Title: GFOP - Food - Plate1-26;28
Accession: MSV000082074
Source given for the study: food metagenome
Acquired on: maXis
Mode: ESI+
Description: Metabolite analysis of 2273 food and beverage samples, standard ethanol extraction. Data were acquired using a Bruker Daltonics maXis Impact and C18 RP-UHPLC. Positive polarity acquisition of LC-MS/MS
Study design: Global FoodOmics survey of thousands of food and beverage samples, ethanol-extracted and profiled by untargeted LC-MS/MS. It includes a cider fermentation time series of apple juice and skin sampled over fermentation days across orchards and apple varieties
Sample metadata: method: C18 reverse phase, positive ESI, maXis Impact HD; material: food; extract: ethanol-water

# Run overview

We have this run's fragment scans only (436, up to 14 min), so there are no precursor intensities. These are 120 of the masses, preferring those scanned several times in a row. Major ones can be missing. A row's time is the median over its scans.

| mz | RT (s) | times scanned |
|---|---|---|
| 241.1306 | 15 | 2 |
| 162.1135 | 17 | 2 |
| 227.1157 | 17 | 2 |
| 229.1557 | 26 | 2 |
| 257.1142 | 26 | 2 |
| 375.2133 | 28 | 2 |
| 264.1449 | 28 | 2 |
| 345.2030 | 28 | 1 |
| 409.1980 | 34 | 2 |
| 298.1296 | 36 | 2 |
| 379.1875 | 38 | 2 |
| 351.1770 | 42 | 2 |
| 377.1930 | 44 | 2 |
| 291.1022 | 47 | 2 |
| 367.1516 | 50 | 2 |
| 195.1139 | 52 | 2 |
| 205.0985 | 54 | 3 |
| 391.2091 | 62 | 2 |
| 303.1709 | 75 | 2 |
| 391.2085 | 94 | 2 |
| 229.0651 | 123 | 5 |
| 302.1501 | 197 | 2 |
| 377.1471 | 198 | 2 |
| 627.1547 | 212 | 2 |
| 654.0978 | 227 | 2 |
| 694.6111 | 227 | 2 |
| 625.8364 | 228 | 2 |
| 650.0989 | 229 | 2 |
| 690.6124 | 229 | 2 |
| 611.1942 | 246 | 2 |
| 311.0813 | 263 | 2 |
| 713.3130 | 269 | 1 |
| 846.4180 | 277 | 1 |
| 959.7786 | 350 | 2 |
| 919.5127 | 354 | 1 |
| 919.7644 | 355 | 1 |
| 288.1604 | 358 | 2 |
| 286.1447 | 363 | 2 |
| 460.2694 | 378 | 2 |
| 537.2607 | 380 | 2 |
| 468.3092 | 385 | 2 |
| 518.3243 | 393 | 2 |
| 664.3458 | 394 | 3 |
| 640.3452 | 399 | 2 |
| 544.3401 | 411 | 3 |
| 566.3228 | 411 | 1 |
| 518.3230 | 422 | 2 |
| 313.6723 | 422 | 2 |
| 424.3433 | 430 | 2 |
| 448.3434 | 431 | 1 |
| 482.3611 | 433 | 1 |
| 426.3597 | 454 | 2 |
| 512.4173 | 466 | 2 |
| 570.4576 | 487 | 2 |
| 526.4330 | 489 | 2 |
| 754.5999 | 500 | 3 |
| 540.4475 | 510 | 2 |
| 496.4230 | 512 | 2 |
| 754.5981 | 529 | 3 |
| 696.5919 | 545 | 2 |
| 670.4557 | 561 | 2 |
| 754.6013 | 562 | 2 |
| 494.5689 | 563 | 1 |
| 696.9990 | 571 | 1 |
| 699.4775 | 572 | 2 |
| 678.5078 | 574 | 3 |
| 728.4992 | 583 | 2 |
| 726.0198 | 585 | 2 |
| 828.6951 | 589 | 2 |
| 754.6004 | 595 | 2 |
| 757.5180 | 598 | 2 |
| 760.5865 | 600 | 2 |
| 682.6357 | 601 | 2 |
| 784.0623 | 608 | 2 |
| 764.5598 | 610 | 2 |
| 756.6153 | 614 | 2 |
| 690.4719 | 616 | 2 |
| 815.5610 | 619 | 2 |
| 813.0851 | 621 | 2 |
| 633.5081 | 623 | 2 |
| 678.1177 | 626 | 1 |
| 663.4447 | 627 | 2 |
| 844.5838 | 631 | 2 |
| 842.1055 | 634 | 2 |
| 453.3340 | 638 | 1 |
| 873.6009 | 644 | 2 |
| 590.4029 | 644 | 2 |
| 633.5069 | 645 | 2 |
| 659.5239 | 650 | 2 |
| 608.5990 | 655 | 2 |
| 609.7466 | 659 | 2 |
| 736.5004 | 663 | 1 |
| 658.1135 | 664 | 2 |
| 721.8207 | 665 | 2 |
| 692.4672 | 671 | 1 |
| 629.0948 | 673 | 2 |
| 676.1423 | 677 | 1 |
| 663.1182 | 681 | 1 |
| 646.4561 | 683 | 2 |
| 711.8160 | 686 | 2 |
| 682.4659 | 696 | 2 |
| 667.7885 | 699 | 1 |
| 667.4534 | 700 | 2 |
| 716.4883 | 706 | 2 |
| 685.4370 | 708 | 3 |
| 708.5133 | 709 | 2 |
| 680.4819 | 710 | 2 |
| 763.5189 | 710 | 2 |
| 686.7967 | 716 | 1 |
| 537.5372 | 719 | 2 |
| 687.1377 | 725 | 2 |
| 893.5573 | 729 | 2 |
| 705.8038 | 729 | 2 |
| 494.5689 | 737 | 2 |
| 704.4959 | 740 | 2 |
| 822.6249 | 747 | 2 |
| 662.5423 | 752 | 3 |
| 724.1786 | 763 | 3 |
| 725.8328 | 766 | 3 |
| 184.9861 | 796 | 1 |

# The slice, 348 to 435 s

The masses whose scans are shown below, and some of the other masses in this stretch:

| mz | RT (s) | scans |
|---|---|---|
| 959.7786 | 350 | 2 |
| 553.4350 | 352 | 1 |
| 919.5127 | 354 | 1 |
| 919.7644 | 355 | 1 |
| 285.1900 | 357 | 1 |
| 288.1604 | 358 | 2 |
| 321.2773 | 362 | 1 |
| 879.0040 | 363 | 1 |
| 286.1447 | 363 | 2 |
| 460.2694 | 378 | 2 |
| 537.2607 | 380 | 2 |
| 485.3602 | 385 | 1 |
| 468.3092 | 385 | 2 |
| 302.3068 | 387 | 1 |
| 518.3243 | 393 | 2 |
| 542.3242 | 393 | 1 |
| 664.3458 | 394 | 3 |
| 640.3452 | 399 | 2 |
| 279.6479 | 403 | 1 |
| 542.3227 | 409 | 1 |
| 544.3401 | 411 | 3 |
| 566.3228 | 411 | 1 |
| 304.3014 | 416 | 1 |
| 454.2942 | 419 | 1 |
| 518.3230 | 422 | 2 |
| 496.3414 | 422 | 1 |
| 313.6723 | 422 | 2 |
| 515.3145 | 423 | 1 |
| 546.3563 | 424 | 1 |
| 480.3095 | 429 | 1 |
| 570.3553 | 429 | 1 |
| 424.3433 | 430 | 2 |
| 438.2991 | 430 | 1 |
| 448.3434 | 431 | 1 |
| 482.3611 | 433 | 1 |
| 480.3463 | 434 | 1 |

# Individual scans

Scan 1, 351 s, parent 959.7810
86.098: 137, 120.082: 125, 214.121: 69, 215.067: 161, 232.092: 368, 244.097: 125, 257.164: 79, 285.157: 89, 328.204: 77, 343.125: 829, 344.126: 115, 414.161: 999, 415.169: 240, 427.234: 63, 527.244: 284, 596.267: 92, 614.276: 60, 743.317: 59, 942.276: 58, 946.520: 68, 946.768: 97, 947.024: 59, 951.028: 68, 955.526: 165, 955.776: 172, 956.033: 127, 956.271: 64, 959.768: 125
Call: By mass alone: 120.082 C8H10N+, 86.098 C5H12N+.

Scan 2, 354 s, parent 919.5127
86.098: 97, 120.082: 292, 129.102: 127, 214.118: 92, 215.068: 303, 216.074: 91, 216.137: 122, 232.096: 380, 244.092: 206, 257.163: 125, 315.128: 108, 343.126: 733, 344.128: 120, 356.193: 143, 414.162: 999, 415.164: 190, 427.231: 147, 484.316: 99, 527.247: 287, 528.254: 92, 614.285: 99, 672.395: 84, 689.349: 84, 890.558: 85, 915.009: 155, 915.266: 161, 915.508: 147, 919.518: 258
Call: By mass alone: 120.082 C8H10N+.

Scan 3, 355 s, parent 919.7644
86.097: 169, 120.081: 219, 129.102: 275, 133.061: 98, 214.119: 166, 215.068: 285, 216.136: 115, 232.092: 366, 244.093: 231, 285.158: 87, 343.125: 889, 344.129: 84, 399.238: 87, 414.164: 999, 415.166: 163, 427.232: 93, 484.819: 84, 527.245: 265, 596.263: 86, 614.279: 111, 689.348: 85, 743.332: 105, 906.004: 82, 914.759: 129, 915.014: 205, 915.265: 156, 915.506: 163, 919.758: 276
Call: By mass alone: 120.081 C8H10N+, 86.097 C5H12N+.

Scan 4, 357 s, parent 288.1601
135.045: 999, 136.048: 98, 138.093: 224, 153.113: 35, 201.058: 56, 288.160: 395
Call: [M+H]+ of Piperanine (C17H21NO3); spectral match. N1(C(=O)C=CCCc2ccc3c(c2)OCO3)CCCCC1. Class: Benzodioxoles.
Peak formulas, by exact mass:
  135.045: C8H7O2+ methylenedioxybenzyl or methoxybenzoyl
  138.093: C8H12NO+
  288.160: C17H22NO3+ (precursor)

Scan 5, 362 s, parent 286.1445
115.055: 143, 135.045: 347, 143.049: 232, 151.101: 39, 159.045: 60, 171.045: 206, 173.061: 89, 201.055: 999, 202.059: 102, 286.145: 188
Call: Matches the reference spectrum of Piperine. Formula C17H19NO3, ion [M+H]+, structure O=C(C=CC=Cc1ccc2c(c1)OCO2)N1CCCCC1. Class: Alkaloids and derivatives.
Peak formulas, by exact mass:
  115.055: C9H7+
  135.045: C8H7O2+
  143.049: C10H7O+
  159.045: C10H7O2+
  171.045: C11H7O2+
  173.061: C11H9O2+
  201.055: C12H9O3+
  286.145: C17H20NO3+ (precursor)

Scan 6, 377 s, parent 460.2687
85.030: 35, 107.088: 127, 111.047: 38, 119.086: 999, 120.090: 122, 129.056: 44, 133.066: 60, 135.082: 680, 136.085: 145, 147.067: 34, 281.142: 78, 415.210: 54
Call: Best ion formula, uncertain: C26H38NO6+. A better scan would help confirm this. Confidence 0.69.
Peak formulas, by exact mass:
  119.086: C9H11+
  129.056: C6H9O3+
  133.066: C9H9O+
  135.082: C9H11O+

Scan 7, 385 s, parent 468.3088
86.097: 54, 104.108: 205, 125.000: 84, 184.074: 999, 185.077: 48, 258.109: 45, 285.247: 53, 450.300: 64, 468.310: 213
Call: Fragments are those of a lysophosphatidylcholine. Mass fits LPC 14:0, C22H46NO7P, as [M+H]+.
Peak formulas, by exact mass:
  86.097: C5H12N+
  104.108: C5H14NO+
  125.000: C2H6O4P+
  184.074: C5H15NO4P+
  450.300: C22H45NO6P+
  468.310: C22H47NO7P+ (precursor)

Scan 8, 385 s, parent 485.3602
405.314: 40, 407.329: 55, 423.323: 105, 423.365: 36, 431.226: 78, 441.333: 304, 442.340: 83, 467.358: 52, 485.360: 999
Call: Candidate ion formulas, none certain: C26H49N2O6+ 0.21.

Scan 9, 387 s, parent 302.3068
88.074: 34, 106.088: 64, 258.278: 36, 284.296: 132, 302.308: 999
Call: The ion is C18H40NO2+. Confidence 1.00.
Peak formulas, by exact mass:
  284.296: C18H38NO+
  302.308: C18H40NO2+ (precursor)

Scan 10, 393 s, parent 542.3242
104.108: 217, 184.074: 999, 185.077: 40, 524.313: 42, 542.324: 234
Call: Lipid: LPC 20:5 (C28H48NO7P, [M+H]+).
Peak formulas, by exact mass:
  104.108: C5H14NO+
  184.074: C5H15NO4P+
  542.324: C28H49NO7P+ (precursor)

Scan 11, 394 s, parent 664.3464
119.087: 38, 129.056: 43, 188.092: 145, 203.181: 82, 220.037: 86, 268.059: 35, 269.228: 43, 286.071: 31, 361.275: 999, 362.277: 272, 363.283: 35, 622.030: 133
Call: C31H55NO12P+; most likely C31H54NO12P as [M+H]+. No structure assigned. Confidence 0.89. Class: Glycerophospholipids.
Possible structures for C31H54NO12P [M+H]+ (probability):
  CCCCCC=CCC=CCC=CCC=CCCCC(=O)OC(CO)COP(=O)(O)OCCNCC1(O)OCC(O)C(O)C1O (in silico) 0.15
  CCCCCC=CCC=CCC=CCC=CCCCC(=O)OCC(O)COP(=O)(O)OCCNCC1(O)OCC(O)C(O)C1O (in silico) 0.06
  something else 0.79
Peak formulas, by exact mass:
  129.056: C6H9O3+
  188.092: C8H14NO4+
  203.181: C15H23+
  220.037: C7H11NO5P+
  269.228: C20H29+
  361.275: C23H37O3+

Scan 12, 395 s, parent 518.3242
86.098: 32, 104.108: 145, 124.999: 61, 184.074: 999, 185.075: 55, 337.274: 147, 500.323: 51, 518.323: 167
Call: Level 3: LPC 18:3 | C26H48NO7P | [M+H]+.
Peak formulas, by exact mass:
  104.108: C5H14NO+
  184.074: C5H15NO4P+
  337.274: C21H37O3+
  518.323: C26H49NO7P+ (precursor)

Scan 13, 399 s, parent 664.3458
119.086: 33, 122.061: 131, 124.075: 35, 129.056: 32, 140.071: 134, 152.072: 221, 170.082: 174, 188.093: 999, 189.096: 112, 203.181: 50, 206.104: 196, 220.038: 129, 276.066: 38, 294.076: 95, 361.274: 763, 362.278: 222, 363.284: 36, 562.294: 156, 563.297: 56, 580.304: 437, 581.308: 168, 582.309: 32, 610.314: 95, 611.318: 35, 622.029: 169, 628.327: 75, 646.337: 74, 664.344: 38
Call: C31H55NO12P+; most likely C31H54NO12P as [M+H]+. No structure assigned. Confidence 0.81.
Possible structures for C31H54NO12P [M+H]+ (probability):
  CCCCCC=CCC=CCC=CCC=CCCCC(=O)OC(CO)COP(=O)(O)OCCNCC1(O)OCC(O)C(O)C1O (in silico) 0.13
  CCCCCC=CCC=CCC=CCC=CCCCC(=O)OCC(O)COP(=O)(O)OCCNCC1(O)OCC(O)C(O)C1O (in silico) 0.06
  something else 0.81
Peak formulas, by exact mass:
  122.061: C7H8NO+
  140.071: C7H10NO2+
  152.072: C8H10NO2+
  170.082: C8H12NO3+
  188.093: C8H14NO4+
  203.181: C15H23+
  206.104: C8H16NO5+
  220.038: C7H11NO5P+
  294.076: C10H17NO7P+
  361.274: C23H37O3+
  562.294: C30H45NO7P+
  628.327: C31H51NO10P+
  646.337: C31H53NO11P+
  664.344: C31H55NO12P+ (precursor)

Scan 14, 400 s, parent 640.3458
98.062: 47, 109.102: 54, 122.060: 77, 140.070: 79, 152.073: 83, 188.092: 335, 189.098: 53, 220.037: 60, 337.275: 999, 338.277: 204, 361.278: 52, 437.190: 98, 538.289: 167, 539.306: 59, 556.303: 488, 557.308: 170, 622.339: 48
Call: C29H55NO12P+; most likely C29H54NO12P as [M+H]+. No structure assigned. Confidence 0.96. Class: Glycerophospholipids.
Possible structures for C29H54NO12P [M+H]+ (probability):
  CCCCCC=CCC=CCCCCCCCC(=O)OCC(O)COP(=O)(O)OCCNCC1(O)OCC(O)C(O)C1O 0.44
  CCCCCC=CCC=CCCCCCCCC(=O)OC(CO)COP(=O)(O)OCCNCC1(O)OCC(O)C(O)C1O 0.27
  Hexosyl LPE 18:2, CCCCCC=CCC=CCCCCCCCC(=O)OC(CO)COP(=O)(O)OCCNC1OC(CO)C(O)C(O)C1O 0.06
  something else 0.23
Peak formulas, by exact mass:
  98.062: C5H8NO+
  109.102: C8H13+
  122.060: C7H8NO+
  188.092: C8H14NO4+
  220.037: C7H11NO5P+
  337.275: C21H37O3+
  361.278: C23H37O3+
  622.339: C29H53NO11P+

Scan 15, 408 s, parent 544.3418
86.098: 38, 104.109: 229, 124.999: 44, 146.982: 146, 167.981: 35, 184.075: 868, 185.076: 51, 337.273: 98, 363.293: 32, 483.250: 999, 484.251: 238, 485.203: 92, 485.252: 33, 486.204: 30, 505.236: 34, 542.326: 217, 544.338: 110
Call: The ion is C28H51NO7P+. A better scan would help confirm this.

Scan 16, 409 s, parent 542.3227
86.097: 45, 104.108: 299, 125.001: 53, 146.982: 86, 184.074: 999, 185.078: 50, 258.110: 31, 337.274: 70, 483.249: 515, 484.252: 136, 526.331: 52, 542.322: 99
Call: The ion is C26H50NNaO7P+. Confidence 0.97. Class: Glycerophospholipids.
Peak formulas, by exact mass:
  86.097: C5H12N+
  104.108: C5H14NO+
  146.982: C2H5NaO4P+
  483.249: C23H41NaO7P+
  542.322: C26H50NNaO7P+ (precursor)

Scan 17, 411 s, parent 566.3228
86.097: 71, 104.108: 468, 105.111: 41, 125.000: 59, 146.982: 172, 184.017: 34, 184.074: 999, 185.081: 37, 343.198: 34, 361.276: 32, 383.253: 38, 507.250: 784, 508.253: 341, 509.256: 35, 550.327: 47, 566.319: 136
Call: The ion is C28H50NNaO7P+. Confidence 1.00. Class: Glycerophospholipids.
Peak formulas, by exact mass:
  86.097: C5H12N+
  104.108: C5H14NO+
  146.982: C2H5NaO4P+
  507.250: C25H41NaO7P+
  566.319: C28H50NNaO7P+ (precursor)

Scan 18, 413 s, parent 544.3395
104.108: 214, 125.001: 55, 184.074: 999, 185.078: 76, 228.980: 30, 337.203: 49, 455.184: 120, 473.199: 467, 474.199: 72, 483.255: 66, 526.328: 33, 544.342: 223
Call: Lipid: LPC 20:4 (C28H50NO7P, [M+H]+).
Peak formulas, by exact mass:
  104.108: C5H14NO+
  125.001: C2H6O4P+
  184.074: C5H15NO4P+
  544.342: C28H51NO7P+ (precursor)

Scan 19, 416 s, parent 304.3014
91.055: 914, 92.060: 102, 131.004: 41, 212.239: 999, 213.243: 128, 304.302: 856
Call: Benzododecinium, CCCCCCCCCCCC[N+](C)(C)Cc1ccccc1 or a close isomer (C21H38N, [M]+). Confidence 0.97. Class: Benzene and substituted derivatives.
Peak formulas, by exact mass:
  91.055: C7H7+
  212.239: C14H30N+
  304.302: C21H38N+ (precursor)

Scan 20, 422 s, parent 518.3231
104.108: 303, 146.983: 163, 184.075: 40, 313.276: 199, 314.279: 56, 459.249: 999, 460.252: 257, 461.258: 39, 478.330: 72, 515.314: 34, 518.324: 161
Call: C24H50NO7P, [M+Na]+: LPC 16:0 or an isomer (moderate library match). Class: lysophosphatidylcholine.
Peak formulas, by exact mass:
  104.108: C5H14NO+
  146.983: C2H5NaO4P+
  313.276: C19H37O3+
  459.249: C21H41NaO7P+

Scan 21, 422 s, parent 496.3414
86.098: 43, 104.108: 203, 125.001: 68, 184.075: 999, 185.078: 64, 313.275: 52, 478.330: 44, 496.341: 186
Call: Elutes with scan 20, and the two masses fit one molecule, C24H50NO7P, as [M+Na]+ there and [M+H]+ here. lysophosphatidylcholine; LPC 16:0; C24H50NO7P; [M+H]+.
Peak formulas, by exact mass:
  86.098: C5H12N+
  104.108: C5H14NO+
  125.001: C2H6O4P+
  184.075: C5H15NO4P+
  313.275: C19H37O3+
  478.330: C24H49NO6P+
  496.341: C24H51NO7P+ (precursor)

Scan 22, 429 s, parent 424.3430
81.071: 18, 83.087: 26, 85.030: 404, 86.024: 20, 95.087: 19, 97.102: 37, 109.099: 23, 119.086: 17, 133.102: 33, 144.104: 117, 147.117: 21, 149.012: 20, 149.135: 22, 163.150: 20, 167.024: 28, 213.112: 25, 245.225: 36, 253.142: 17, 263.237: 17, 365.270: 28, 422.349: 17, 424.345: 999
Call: Lipid CAR 18:2 (C25H46NO4, [M]+); chains and positions are not fixed. Confidence 0.90.
Peak formulas, by exact mass:
  81.071: C6H9+
  85.030: C4H5O2+
  86.024: C3H4NO2+
  95.087: C7H11+
  97.102: C7H13+
  119.086: C9H11+
  133.102: C10H13+
  147.117: C11H15+
  213.112: C11H17O4+
  263.237: C18H31O+
  365.270: C22H37O4+
  424.345: C25H46NO4+ (precursor)

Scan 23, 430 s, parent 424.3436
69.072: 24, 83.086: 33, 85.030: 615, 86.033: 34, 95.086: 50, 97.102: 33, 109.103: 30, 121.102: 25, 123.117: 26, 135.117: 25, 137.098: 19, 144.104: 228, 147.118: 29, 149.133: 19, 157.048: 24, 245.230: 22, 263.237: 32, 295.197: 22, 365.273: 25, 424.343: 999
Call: Lipid: CAR 18:2 (C25H45NO4, [M+H]+).
Peak formulas, by exact mass:
  83.086: C6H11+
  85.030: C4H5O2+
  95.086: C7H11+
  97.102: C7H13+
  109.103: C8H13+
  123.117: C9H15+
  135.117: C10H15+
  144.104: C7H14NO2+
  147.118: C11H15+
  263.237: C18H31O+
  365.273: C22H37O4+
  424.343: C25H46NO4+ (precursor)

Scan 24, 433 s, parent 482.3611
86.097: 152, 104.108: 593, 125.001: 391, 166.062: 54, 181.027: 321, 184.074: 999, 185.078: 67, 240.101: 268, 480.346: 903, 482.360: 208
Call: Probably LPC O-16:0, C24H52NO6P, as [M+H]+. Confidence 0.74.
Peak formulas, by exact mass:
  86.097: C5H12N+
  104.108: C5H14NO+
  125.001: C2H6O4P+
  181.027: C5H10O5P+
  184.074: C5H15NO4P+
  240.101: C8H19NO5P+
  482.360: C24H53NO6P+ (precursor)

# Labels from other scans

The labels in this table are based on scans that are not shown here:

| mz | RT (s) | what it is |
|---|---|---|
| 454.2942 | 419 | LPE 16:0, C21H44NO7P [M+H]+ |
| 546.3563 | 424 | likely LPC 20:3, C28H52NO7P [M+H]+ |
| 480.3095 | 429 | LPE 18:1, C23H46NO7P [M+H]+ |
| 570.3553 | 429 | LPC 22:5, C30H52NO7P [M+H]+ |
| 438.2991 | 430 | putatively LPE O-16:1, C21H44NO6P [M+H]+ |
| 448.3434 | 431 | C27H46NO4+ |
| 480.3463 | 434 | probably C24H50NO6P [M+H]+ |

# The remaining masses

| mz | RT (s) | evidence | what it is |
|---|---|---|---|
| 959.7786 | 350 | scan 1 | no label |
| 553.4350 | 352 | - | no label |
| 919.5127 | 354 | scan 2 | no label |
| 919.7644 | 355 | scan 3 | no label |
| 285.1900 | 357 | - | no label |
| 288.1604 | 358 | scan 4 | putatively Piperanine, C17H21NO3 [M+H]+ |
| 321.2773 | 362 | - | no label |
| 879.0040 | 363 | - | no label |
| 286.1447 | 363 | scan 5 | putatively Piperine, C17H19NO3 [M+H]+ |
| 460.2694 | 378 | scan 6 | tentatively C26H38NO6+ |
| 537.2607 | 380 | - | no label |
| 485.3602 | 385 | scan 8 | no label |
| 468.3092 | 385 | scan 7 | LPC 14:0, C22H46NO7P [M+H]+ |
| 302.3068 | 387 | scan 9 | C18H40NO2+ |
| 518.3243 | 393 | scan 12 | LPC 18:3, C26H48NO7P [M+H]+ |
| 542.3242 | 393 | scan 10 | LPC 20:5, C28H48NO7P [M+H]+ |
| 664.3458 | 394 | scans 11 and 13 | probably C31H54NO12P [M+H]+ |
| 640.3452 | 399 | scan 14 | probably C29H54NO12P [M+H]+ |
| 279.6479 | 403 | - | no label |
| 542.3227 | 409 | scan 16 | C26H50NNaO7P+ |
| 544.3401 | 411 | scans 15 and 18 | LPC 20:4, C28H50NO7P [M+H]+ |
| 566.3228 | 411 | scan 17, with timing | probably [M+Na]+ of the molecule that gives 544.3401 (LPC 20:4) |
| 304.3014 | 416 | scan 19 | Benzododecinium or an isomer, C21H38N [M]+, usually a lab contaminant |
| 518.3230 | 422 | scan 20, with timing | probably [M+Na]+ of the molecule that gives 496.3414 (LPC 16:0) |
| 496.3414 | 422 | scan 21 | LPC 16:0, C24H50NO7P [M+H]+ |
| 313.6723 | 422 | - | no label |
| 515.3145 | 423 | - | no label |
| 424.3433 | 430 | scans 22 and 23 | CAR 18:2, C25H46NO4 [M]+ |
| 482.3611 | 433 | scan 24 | likely LPC O-16:0, C24H52NO6P [M+H]+ |

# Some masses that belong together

- At 411 s, 2 masses probably come from one molecule, LPC 20:4 (C28H50NO7P): 544.3401 [M+H]+ and 566.3228 [M+Na]+.
- At 422 s, 2 masses probably come from one molecule, LPC 16:0 (C24H50NO7P): 496.3414 [M+H]+ and 518.3230 [M+Na]+.